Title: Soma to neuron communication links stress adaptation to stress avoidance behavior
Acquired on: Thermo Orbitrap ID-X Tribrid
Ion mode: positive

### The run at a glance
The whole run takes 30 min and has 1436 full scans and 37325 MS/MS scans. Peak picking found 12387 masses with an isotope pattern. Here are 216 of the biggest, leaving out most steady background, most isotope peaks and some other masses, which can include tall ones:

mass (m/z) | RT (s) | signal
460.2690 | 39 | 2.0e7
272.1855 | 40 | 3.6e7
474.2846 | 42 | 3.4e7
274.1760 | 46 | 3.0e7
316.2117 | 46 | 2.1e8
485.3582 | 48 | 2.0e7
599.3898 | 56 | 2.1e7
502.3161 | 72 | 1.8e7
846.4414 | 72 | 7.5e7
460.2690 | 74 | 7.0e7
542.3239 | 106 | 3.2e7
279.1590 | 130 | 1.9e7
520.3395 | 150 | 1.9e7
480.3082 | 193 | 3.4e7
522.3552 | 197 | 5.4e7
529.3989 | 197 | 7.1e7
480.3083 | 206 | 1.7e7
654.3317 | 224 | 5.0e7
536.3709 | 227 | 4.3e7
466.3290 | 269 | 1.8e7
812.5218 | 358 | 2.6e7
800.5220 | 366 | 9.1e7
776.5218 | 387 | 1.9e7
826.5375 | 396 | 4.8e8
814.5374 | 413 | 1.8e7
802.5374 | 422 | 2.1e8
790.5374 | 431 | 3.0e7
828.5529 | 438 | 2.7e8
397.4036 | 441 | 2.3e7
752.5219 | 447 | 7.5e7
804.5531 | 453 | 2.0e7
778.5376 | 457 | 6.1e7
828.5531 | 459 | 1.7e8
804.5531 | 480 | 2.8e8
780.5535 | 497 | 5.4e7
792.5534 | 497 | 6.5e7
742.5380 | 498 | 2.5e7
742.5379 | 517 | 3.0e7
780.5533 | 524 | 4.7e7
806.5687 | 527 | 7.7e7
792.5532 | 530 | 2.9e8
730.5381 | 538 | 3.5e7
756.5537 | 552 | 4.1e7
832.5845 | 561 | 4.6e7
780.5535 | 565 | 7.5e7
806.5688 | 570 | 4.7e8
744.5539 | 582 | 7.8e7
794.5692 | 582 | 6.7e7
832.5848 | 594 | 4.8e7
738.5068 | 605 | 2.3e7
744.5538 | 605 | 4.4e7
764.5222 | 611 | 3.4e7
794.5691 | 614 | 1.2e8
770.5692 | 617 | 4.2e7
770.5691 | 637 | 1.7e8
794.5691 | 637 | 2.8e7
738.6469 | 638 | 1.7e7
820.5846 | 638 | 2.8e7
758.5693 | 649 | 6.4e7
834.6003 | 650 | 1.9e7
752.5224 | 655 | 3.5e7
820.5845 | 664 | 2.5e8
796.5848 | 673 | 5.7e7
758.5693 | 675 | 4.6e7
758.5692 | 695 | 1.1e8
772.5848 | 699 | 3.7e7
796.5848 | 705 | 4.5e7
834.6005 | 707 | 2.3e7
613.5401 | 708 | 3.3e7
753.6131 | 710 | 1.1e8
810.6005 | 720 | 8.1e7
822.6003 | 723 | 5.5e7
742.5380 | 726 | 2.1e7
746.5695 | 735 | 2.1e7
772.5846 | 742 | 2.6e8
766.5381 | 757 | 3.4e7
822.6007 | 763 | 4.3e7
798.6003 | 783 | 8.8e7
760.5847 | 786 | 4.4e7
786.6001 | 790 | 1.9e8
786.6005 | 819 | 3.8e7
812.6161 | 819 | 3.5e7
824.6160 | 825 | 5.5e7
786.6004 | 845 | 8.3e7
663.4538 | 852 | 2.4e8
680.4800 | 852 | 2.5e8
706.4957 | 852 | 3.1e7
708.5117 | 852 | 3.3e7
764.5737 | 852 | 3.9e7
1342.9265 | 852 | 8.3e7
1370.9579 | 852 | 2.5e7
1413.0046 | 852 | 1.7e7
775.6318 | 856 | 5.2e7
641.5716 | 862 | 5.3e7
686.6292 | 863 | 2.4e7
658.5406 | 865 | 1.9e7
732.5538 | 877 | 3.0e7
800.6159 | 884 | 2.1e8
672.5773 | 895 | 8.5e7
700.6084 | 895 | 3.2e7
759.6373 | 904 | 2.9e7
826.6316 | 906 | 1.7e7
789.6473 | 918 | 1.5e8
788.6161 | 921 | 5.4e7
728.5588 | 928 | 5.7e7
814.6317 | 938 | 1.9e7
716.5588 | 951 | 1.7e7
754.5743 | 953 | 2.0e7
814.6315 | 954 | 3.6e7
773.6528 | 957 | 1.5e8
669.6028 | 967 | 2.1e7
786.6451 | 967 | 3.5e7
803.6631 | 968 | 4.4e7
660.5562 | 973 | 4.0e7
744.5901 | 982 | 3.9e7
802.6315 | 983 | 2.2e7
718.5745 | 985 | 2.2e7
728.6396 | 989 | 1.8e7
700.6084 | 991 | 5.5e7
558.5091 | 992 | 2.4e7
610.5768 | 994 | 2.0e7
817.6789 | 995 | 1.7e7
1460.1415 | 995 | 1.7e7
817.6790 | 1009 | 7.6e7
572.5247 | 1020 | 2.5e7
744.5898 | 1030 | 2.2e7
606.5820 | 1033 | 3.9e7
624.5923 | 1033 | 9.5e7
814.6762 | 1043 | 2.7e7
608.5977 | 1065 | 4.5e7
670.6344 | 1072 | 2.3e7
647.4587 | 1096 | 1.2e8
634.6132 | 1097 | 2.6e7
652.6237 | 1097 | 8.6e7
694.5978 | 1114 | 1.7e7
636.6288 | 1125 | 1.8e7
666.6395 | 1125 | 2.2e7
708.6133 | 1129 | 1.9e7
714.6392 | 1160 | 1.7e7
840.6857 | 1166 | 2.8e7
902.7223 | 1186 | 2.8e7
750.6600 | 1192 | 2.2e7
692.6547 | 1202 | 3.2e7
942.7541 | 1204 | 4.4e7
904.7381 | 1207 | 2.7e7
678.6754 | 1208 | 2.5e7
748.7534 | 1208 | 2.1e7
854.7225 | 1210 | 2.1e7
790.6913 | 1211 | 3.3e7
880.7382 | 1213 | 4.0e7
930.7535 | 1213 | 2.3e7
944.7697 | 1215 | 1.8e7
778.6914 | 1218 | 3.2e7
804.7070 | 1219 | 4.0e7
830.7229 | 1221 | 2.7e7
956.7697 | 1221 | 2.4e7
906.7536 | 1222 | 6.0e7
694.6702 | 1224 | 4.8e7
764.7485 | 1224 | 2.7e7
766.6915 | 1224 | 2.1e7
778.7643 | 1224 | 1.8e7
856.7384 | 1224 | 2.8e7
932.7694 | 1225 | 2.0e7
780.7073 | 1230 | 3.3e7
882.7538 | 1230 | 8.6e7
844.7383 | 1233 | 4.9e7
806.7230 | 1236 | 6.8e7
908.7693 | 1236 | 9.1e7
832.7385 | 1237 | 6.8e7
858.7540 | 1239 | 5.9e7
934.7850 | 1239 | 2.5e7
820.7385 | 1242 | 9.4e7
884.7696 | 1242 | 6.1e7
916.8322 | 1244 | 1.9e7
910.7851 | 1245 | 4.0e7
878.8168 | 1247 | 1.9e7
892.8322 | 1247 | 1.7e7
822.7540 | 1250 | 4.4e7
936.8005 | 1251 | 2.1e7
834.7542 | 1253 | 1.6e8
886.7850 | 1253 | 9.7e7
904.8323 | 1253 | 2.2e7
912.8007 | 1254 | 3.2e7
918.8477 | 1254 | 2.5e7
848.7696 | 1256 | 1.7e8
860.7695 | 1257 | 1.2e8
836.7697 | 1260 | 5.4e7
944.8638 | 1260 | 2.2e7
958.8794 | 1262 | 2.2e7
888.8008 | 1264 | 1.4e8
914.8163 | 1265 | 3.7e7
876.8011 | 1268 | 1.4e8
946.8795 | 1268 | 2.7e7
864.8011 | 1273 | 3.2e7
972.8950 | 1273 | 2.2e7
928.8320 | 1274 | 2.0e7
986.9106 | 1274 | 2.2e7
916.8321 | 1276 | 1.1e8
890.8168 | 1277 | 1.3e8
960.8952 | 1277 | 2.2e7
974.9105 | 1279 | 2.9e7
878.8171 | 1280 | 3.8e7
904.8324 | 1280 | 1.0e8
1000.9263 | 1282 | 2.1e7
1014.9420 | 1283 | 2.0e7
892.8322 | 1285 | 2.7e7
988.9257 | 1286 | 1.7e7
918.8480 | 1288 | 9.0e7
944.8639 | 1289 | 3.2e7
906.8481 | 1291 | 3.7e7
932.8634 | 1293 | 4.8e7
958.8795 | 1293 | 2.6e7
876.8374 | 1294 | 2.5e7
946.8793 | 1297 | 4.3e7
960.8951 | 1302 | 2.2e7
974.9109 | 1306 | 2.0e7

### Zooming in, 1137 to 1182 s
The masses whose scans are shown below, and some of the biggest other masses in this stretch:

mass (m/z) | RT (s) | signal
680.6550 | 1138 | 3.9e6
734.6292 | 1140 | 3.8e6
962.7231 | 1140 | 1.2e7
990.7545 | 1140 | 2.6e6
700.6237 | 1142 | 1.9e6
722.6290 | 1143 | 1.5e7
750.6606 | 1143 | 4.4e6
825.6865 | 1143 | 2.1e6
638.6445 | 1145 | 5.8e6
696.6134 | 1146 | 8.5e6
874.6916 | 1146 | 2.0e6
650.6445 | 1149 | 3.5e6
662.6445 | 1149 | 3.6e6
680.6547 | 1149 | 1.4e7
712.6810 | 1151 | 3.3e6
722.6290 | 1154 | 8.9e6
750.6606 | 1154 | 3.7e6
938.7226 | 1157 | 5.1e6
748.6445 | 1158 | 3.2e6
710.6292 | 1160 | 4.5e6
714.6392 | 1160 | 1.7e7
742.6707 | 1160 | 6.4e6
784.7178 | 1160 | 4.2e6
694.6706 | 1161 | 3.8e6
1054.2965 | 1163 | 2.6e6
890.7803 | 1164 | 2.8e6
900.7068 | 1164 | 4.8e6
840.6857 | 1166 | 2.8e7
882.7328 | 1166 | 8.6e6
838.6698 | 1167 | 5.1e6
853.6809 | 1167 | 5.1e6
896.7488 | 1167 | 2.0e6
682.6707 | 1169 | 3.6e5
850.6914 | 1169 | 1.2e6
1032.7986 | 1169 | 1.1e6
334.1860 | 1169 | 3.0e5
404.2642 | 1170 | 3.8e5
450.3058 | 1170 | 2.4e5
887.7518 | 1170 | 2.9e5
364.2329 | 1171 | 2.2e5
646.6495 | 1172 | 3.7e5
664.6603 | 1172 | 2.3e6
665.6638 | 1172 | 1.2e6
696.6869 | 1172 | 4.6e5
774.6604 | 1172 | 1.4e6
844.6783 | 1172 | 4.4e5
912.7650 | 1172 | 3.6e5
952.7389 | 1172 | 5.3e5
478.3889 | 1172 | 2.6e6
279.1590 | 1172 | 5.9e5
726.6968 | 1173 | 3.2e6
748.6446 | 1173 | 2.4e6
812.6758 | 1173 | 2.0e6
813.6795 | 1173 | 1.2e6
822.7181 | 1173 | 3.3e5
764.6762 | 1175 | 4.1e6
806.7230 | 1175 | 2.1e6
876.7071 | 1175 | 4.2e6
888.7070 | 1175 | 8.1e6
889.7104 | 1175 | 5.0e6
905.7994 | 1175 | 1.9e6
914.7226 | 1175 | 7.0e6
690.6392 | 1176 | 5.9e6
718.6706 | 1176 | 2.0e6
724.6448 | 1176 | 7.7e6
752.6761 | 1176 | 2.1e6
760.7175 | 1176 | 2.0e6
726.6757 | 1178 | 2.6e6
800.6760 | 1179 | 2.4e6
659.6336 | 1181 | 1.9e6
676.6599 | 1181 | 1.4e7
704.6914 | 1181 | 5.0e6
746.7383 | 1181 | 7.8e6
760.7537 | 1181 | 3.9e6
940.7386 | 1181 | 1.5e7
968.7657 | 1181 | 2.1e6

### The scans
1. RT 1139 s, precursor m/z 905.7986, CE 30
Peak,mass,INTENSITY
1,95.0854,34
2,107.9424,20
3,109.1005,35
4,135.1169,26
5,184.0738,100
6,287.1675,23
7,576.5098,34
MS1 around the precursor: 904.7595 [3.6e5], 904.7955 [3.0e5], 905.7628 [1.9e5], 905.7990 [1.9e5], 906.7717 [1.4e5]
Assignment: Small ions: 135.1169 C10H15+, 109.1005 C8H13+, 95.0854 C7H11+. No confident formula. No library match. The spectrum may be mixed.

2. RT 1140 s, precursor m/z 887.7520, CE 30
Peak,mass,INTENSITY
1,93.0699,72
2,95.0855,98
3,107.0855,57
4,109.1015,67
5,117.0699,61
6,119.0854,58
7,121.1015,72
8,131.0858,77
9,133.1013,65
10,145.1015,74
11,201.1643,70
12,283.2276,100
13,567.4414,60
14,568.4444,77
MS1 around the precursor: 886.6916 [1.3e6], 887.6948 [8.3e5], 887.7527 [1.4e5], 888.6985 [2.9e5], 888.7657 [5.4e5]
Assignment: Small ions: 133.1013 C10H13+, 119.0854 C9H11+, 117.0699 C9H9+, 107.0855 C8H11+, 95.0855 C7H11+, 93.0699 C7H9+. No confident formula. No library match. The spectrum may be mixed.

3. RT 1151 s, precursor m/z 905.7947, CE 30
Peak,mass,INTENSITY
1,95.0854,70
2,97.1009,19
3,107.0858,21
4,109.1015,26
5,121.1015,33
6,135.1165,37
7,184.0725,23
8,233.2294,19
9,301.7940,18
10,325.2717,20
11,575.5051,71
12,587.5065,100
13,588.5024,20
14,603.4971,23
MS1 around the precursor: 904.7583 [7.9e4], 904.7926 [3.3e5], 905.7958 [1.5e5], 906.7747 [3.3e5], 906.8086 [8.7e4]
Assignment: Ion formula probably C55H105N2O7+. Another ion of the same compound would help confirm this.

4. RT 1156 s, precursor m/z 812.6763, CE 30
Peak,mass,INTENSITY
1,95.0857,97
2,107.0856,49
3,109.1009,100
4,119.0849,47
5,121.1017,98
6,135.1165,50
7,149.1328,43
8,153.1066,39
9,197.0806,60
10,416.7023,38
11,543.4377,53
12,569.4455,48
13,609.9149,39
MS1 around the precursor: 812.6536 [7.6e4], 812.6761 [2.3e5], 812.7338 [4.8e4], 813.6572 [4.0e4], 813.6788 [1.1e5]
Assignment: triacylglycerol; TG 48:6; C51H86O6; [M+NH4]+.
Annotated peaks:
95.0857 = C7H11+
107.0856 = C8H11+
109.1009 = C8H13+
119.0849 = C9H11+
121.1017 = C9H13+
135.1165 = C10H15+
149.1328 = C11H17+
197.0806 = C10H13O4+

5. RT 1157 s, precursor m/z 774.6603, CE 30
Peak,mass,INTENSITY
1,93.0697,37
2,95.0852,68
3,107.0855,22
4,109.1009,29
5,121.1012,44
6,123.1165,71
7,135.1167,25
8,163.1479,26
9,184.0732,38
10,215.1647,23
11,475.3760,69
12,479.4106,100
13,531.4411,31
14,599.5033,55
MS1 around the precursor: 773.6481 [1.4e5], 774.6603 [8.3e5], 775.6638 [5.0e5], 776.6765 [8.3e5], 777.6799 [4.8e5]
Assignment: [M+NH4]+ of TG 45:4, C48H84O6 (rule-based lipid annotation). Sum composition; the individual chains are not resolved.
Annotated peaks:
93.0697 = C7H9+
95.0852 = C7H11+
107.0855 = C8H11+
109.1009 = C8H13+
121.1012 = C9H13+
123.1165 = C9H15+
135.1167 = C10H15+
163.1479 = C12H19+
215.1647 = C12H23O3+
475.3760 = C30H51O4+
531.4411 = C34H59O4+
599.5033 = C39H67O4+

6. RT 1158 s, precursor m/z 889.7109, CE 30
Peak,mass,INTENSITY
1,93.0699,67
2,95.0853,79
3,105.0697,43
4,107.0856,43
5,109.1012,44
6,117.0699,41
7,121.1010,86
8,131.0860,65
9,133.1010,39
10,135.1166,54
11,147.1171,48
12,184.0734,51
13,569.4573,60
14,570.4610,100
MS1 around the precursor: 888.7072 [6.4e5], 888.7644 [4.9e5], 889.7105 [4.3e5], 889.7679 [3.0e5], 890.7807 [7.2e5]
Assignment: Small ions: 135.1166 C10H15+, 133.1010 C10H13+, 121.1010 C9H13+, 117.0699 C9H9+, 109.1012 C8H13+, 107.0856 C8H11+, 105.0697 C8H9+, 95.0853 C7H11+, 93.0699 C7H9+. No confident formula. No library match.

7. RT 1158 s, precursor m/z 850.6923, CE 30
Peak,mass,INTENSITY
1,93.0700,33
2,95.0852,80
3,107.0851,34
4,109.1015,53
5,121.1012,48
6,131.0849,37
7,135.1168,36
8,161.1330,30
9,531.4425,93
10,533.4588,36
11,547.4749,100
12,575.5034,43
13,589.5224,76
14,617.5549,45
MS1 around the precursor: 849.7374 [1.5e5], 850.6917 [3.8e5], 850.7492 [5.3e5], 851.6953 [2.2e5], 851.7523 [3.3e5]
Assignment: Composition C54H92NO6+; not identified further. (p = 0.97). Class: Glycerolipids.
Annotated peaks:
93.0700 = C7H9+
95.0852 = C7H11+
107.0851 = C8H11+
109.1015 = C8H13+
121.1012 = C9H13+
131.0849 = C10H11+
135.1168 = C10H15+
161.1330 = C12H17+
531.4425 = C37H57NO+•
533.4588 = C37H59NO+•
547.4749 = C38H61NO+•
575.5034 = C37H67O4+

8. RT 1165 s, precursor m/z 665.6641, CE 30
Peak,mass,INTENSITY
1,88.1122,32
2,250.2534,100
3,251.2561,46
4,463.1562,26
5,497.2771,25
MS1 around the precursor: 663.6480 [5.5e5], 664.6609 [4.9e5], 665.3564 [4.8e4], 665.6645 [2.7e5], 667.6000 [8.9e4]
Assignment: Likely the lipid Cer 43:1;O2 (C43H85NO3, [M+H]+). What was isolated is the M+1 isotope of that ion. (p = 0.87)

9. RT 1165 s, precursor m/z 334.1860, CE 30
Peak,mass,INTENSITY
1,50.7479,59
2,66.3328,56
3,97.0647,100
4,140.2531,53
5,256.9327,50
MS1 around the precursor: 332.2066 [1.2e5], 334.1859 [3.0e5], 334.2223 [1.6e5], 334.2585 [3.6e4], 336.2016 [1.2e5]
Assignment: Ion formula probably C15H28NO7+. This scan alone may not settle the call. Much of the strong signal is not assigned to this ion.

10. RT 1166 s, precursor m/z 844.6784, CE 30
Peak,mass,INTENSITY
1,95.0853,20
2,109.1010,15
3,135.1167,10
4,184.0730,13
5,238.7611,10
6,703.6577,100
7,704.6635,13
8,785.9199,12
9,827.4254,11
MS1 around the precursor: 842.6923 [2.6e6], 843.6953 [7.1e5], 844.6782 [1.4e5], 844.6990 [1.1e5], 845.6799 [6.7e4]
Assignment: Composition C48H95NO8P+; not identified further. (p = 1.00). Class: Glycerophospholipids.
Annotated peaks:
95.0853 = C7H11+
109.1010 = C8H13+
135.1167 = C10H15+
184.0730 = C5H15NO4P+
703.6577 = C46H87O4+

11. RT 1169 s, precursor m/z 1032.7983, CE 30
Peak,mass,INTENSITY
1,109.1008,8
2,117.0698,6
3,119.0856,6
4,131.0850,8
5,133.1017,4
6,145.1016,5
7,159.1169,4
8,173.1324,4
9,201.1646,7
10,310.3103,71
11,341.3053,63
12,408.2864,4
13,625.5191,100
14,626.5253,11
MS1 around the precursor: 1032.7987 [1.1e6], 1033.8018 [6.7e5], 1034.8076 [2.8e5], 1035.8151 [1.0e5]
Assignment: Ion C61H111NO9P+, likely [M+H]+ of C61H110NO9P; structure open. (p = 0.97). Class: Glycerophospholipids.
Annotated peaks:
109.1008 = C8H13+
117.0698 = C9H9+
119.0856 = C9H11+
131.0850 = C10H11+
133.1017 = C10H13+
145.1016 = C11H13+
310.3103 = C20H40NO+
341.3053 = C21H41O3+
408.2864 = C20H43NO5P+
625.5191 = C41H69O4+
Chance of each structure for C61H110NO9P [M+H]+:
CCC=CCC=CCC=CCC=CCC=CCCCC(=O)OC(COC(=O)CCCCCCCCCCCCCCCCC)COP(=O)(O)OCCNC(=O)CCCCCCCCCCCCCCCCC, p=27%
CCC=CCC=CCC=CCC=CCC=CCCCC(=O)OCC(COP(=O)(O)OCCNC(=O)CCCCCCCCCCCCCCCCC)OC(=O)CCCCCCCCCCCCCCCCC, p=23%
other, p=50%

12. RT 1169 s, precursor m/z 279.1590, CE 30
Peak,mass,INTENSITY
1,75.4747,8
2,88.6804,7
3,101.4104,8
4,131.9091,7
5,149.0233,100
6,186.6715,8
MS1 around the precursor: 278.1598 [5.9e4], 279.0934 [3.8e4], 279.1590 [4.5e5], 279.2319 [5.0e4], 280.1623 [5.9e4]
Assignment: Ion C16H23O4+, likely [M+H]+ of C16H22O4; structure open. This scan alone may not settle the call. (p = 0.78).
Annotated peaks:
149.0233 = C8H5O3+
Chance of each structure for C16H22O4 [M+H]+:
Dibutyl phthalate, CCCCOC(=O)c1ccccc1C(=O)OCCCC, p=29%
Diisobutyl phthalate, CC(C)COC(=O)c1ccccc1C(=O)OCC(C)C, p=14%
Octyl hydrogen phthalate, CCCCCCCCOC(=O)c1ccccc1C(=O)O, p=4%
other, p=53%

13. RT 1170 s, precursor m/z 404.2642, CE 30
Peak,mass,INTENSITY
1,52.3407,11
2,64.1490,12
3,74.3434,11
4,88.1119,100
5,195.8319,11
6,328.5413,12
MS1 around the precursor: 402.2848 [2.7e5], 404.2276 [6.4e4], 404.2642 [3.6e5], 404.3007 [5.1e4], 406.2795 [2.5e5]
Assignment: Ion formula probably C20H38NO7+. This scan alone may not settle the call. (p = 0.84).
Annotated peaks:
88.1119 = C5H14N+

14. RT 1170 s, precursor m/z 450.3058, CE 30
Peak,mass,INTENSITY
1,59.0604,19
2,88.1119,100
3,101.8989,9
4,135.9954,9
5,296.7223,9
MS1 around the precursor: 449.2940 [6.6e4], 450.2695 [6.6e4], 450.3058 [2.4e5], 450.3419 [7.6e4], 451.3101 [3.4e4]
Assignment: Ion formula probably C22H44NO8+. Another ion of the same compound would help confirm this. (p = 0.65).
Annotated peaks:
88.1119 = C5H14N+

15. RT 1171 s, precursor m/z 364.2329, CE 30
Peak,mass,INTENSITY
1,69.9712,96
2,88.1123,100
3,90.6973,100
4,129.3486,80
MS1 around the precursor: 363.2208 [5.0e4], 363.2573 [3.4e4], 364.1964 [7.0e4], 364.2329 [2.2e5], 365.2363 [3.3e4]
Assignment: Ion formula probably C17H34NO7+. Another ion of the same compound would help confirm this. Much of the strong signal is not assigned to this ion.

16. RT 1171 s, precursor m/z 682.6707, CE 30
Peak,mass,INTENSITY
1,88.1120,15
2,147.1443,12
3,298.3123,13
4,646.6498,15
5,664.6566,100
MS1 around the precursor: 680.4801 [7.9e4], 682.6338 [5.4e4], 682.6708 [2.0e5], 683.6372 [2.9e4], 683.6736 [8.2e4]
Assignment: Composition C43H88NO4+; not identified further.

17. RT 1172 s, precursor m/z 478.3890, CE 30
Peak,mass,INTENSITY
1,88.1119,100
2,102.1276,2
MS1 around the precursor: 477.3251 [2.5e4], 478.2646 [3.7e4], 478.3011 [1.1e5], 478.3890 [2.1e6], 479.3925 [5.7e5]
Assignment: Composition C29H52NO4+; not identified further. (p = 0.92). Class: Steroids and steroid derivatives.
Annotated peaks:
88.1119 = C5H14N+

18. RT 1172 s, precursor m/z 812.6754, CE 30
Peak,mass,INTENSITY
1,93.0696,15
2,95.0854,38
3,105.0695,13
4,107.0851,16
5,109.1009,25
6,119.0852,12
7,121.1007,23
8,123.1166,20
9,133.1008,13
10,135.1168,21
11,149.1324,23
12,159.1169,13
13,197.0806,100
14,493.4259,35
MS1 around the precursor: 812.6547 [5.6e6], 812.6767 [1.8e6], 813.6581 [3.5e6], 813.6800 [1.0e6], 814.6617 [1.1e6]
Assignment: Composition C51H90NO6+; not identified further. (p = 1.00). Class: Glycerolipids.
Annotated peaks:
93.0696 = C7H9+
95.0854 = C7H11+
105.0695 = C8H9+
107.0851 = C8H11+
109.1009 = C8H13+
119.0852 = C9H11+
121.1007 = C9H13+
123.1166 = C9H15+
133.1008 = C10H13+
135.1168 = C10H15+
149.1324 = C11H17+
159.1169 = C12H15+
197.0806 = C10H13O4+
493.4259 = C34H55NO+•

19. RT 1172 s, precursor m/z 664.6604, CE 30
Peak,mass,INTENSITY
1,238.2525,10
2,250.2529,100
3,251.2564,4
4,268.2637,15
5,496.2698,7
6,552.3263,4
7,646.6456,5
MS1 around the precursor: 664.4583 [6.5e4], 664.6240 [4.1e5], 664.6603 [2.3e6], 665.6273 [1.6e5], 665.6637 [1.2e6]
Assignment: Ion C43H86NO3+, likely [M+H]+ of C43H85NO3; structure open. (p = 0.99). Class: Sphingolipids.
Annotated peaks:
238.2525 = C16H32N+
250.2529 = C17H32N+
268.2637 = C17H34NO+

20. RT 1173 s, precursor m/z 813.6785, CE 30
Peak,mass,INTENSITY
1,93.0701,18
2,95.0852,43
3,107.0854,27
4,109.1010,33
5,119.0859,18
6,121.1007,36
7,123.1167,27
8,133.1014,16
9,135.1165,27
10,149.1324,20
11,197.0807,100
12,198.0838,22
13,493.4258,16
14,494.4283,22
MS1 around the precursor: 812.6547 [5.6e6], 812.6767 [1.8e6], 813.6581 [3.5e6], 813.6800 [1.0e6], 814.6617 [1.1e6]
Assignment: Ion formula probably C51H90NO6+. The spectrum may be mixed.

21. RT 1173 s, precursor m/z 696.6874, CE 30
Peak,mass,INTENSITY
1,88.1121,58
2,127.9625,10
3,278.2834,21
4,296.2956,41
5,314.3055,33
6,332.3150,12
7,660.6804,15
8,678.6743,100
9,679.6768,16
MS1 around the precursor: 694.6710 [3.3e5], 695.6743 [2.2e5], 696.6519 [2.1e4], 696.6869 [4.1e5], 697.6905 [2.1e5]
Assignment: A weak lead: Cer 44:0;O3, C44H89NO4, [M+H]+. (p = 0.67).
Annotated peaks:
88.1121 = C5H14N+
278.2834 = C19H36N+
314.3055 = C19H40NO2+
332.3150 = C19H42NO3+
678.6743 = C44H88NO3+ (H2O lost)

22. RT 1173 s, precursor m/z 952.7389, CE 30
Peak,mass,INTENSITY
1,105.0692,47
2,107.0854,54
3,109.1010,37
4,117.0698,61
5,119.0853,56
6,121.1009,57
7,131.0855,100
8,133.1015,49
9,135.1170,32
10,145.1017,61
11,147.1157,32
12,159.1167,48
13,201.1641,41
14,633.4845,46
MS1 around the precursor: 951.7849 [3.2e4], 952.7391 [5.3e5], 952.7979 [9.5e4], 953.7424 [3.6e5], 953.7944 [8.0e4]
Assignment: Ion C62H98NO6+, likely [M+NH4]+ of C62H94O6; structure open. (p = 0.91). Class: Glycerolipids.
Annotated peaks:
105.0692 = C8H9+
107.0854 = C8H11+
109.1010 = C8H13+
117.0698 = C9H9+
119.0853 = C9H11+
121.1009 = C9H13+
131.0855 = C10H11+
133.1015 = C10H13+
135.1170 = C10H15+
145.1017 = C11H13+
147.1157 = C11H15+
159.1167 = C12H15+
201.1641 = C15H21+

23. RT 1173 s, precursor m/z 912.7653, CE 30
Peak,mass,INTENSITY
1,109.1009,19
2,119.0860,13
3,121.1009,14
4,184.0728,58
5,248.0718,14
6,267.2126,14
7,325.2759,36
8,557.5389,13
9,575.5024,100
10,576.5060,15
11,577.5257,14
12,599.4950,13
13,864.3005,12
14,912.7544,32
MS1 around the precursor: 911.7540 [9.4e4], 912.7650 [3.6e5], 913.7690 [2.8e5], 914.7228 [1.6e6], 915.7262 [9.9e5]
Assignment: Small ions: 121.1009 C9H13+, 109.1009 C8H13+. No confident formula. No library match.

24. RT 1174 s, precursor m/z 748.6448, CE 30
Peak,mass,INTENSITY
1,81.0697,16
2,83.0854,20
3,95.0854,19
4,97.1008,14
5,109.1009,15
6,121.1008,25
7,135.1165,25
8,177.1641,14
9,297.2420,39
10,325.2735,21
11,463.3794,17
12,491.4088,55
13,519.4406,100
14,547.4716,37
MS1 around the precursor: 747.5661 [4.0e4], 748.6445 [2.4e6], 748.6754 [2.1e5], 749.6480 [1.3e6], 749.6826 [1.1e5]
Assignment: Level 3: TG 43:3 | C46H82O6 | [M+NH4]+. Sum composition; the individual chains are not resolved.
Annotated peaks:
81.0697 = C6H9+
83.0854 = C6H11+
95.0854 = C7H11+
97.1008 = C7H13+
109.1009 = C8H13+
121.1008 = C9H13+
135.1165 = C10H15+
177.1641 = C13H21+
297.2420 = C18H33O3+
325.2735 = C20H37O3+
491.4088 = C31H55O4+
519.4406 = C33H59O4+
547.4716 = C35H63O4+

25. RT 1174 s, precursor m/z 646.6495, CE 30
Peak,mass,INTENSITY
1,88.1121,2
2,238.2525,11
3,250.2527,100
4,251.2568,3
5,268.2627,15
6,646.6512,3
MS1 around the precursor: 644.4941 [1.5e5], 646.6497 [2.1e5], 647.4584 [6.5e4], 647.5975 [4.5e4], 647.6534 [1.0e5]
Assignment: Comes out with scan 19, and together they fit one molecule, C43H85NO3, as [M+H]+ there and [M+H-H2O]+ here. So this ion is probably C43H84NO2+.
Annotated peaks:
238.2525 = C16H32N+
250.2527 = C17H32N+
268.2627 = C17H34NO+
646.6512 = precursor

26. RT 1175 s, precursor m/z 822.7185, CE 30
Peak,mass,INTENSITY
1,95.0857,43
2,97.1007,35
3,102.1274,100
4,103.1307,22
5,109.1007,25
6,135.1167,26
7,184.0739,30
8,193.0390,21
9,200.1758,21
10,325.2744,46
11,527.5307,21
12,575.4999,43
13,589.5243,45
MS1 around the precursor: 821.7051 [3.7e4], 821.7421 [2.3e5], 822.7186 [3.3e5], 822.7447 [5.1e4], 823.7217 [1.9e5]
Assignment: Small ions: 135.1167 C10H15+, 109.1007 C8H13+, 102.1274 C6H16N+, 97.1007 C7H13+, 95.0857 C7H11+. No confident formula. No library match.

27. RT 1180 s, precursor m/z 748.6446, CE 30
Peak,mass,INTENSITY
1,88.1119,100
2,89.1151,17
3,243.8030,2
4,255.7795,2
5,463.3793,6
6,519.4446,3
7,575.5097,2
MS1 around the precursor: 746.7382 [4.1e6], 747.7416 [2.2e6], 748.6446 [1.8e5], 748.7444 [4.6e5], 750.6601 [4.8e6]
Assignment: Composition C46H86NO6+; not identified further. (p = 0.96) Class: Glycerolipids. This scan alone may not settle the call. The spectrum may be mixed.

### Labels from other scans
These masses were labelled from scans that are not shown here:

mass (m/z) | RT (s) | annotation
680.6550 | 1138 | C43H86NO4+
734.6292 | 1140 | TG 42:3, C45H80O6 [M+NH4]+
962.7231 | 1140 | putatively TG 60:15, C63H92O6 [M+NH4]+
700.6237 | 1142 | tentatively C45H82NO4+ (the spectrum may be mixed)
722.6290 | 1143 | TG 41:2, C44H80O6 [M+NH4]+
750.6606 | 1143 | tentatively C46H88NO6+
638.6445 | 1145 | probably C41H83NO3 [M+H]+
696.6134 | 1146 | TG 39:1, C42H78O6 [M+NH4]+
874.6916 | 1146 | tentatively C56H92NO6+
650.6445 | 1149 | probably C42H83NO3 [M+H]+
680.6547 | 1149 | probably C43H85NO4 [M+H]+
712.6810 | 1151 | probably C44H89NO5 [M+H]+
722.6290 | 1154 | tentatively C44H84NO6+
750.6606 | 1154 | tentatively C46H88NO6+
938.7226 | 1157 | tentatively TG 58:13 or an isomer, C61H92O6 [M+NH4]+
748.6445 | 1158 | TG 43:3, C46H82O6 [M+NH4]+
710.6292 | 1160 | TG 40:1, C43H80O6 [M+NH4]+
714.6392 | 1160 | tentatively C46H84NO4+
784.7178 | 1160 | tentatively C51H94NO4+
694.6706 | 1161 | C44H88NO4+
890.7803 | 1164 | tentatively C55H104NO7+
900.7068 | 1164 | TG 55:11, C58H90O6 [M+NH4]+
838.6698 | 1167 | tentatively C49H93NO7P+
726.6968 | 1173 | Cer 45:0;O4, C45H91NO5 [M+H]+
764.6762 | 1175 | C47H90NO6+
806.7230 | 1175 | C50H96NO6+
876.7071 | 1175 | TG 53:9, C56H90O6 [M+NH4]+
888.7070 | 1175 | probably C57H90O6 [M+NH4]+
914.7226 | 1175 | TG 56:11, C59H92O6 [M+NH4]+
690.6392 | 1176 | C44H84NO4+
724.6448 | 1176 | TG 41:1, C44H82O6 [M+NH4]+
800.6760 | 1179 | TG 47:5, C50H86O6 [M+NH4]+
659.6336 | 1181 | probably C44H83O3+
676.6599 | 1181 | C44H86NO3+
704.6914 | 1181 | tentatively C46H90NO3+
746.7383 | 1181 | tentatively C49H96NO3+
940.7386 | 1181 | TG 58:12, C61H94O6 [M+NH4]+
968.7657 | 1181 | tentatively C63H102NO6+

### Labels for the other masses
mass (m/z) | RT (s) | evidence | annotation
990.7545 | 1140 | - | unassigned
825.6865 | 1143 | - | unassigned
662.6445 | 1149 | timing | probably [M+H-H2O]+ of the molecule that gives 680.6547 (C43H85NO4)
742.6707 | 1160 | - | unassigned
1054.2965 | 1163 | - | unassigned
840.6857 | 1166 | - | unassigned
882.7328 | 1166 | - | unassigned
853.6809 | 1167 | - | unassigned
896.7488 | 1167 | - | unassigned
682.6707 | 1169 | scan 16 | probably C43H88NO4+
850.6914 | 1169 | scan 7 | C54H92NO6+
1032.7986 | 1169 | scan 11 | probably C61H110NO9P [M+H]+
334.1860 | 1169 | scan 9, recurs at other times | tentatively C15H28NO7+ (the spectrum may be mixed) (perhaps background, or a peak's tail)
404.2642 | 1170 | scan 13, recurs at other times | tentatively C20H38NO7+ (perhaps background, or a peak's tail)
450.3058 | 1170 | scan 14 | tentatively C22H44NO8+
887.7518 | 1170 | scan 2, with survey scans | probably an isotope peak of 886.7493
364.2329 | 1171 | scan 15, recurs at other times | tentatively C17H34NO7+ (the spectrum may be mixed) (perhaps background, or a peak's tail)
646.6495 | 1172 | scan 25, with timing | probably [M+H-H2O]+ of the molecule that gives 664.6603 (C43H85NO3)
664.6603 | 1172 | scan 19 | probably C43H85NO3 [M+H]+
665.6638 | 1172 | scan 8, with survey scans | probably an isotope peak of 664.6603
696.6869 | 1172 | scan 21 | tentatively Cer 44:0;O3, C44H89NO4 [M+H]+
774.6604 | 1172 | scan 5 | TG 45:4, C48H84O6 [M+NH4]+
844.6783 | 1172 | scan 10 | C48H95NO8P+
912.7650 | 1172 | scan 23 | unassigned
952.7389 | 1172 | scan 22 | probably C62H94O6 [M+NH4]+
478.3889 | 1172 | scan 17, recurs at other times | C29H52NO4+ (perhaps background, or a peak's tail)
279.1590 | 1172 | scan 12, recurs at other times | probably C16H22O4 [M+H]+ (perhaps background, or a peak's tail)
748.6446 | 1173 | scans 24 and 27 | TG 43:3, C46H82O6 [M+NH4]+
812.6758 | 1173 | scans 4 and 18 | TG 48:6, C51H86O6 [M+NH4]+
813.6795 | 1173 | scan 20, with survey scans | probably an isotope peak of 812.6758
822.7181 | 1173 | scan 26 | unassigned
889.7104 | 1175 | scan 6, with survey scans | probably an isotope peak of 888.7070
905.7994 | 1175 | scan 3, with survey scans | probably an isotope peak of 904.7961, and not the ion that its scan alone suggests
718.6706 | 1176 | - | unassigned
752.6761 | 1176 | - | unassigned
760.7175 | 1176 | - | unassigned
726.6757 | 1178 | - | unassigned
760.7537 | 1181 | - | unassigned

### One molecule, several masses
- At 1149 s, 2 masses probably come from one molecule, C43H85NO4: 680.6547 [M+H]+ and 662.6445 [M+H-H2O]+.
- At 1172 s, 2 masses probably come from one molecule, C43H85NO3: 664.6603 [M+H]+ and 646.6495 [M+H-H2O]+.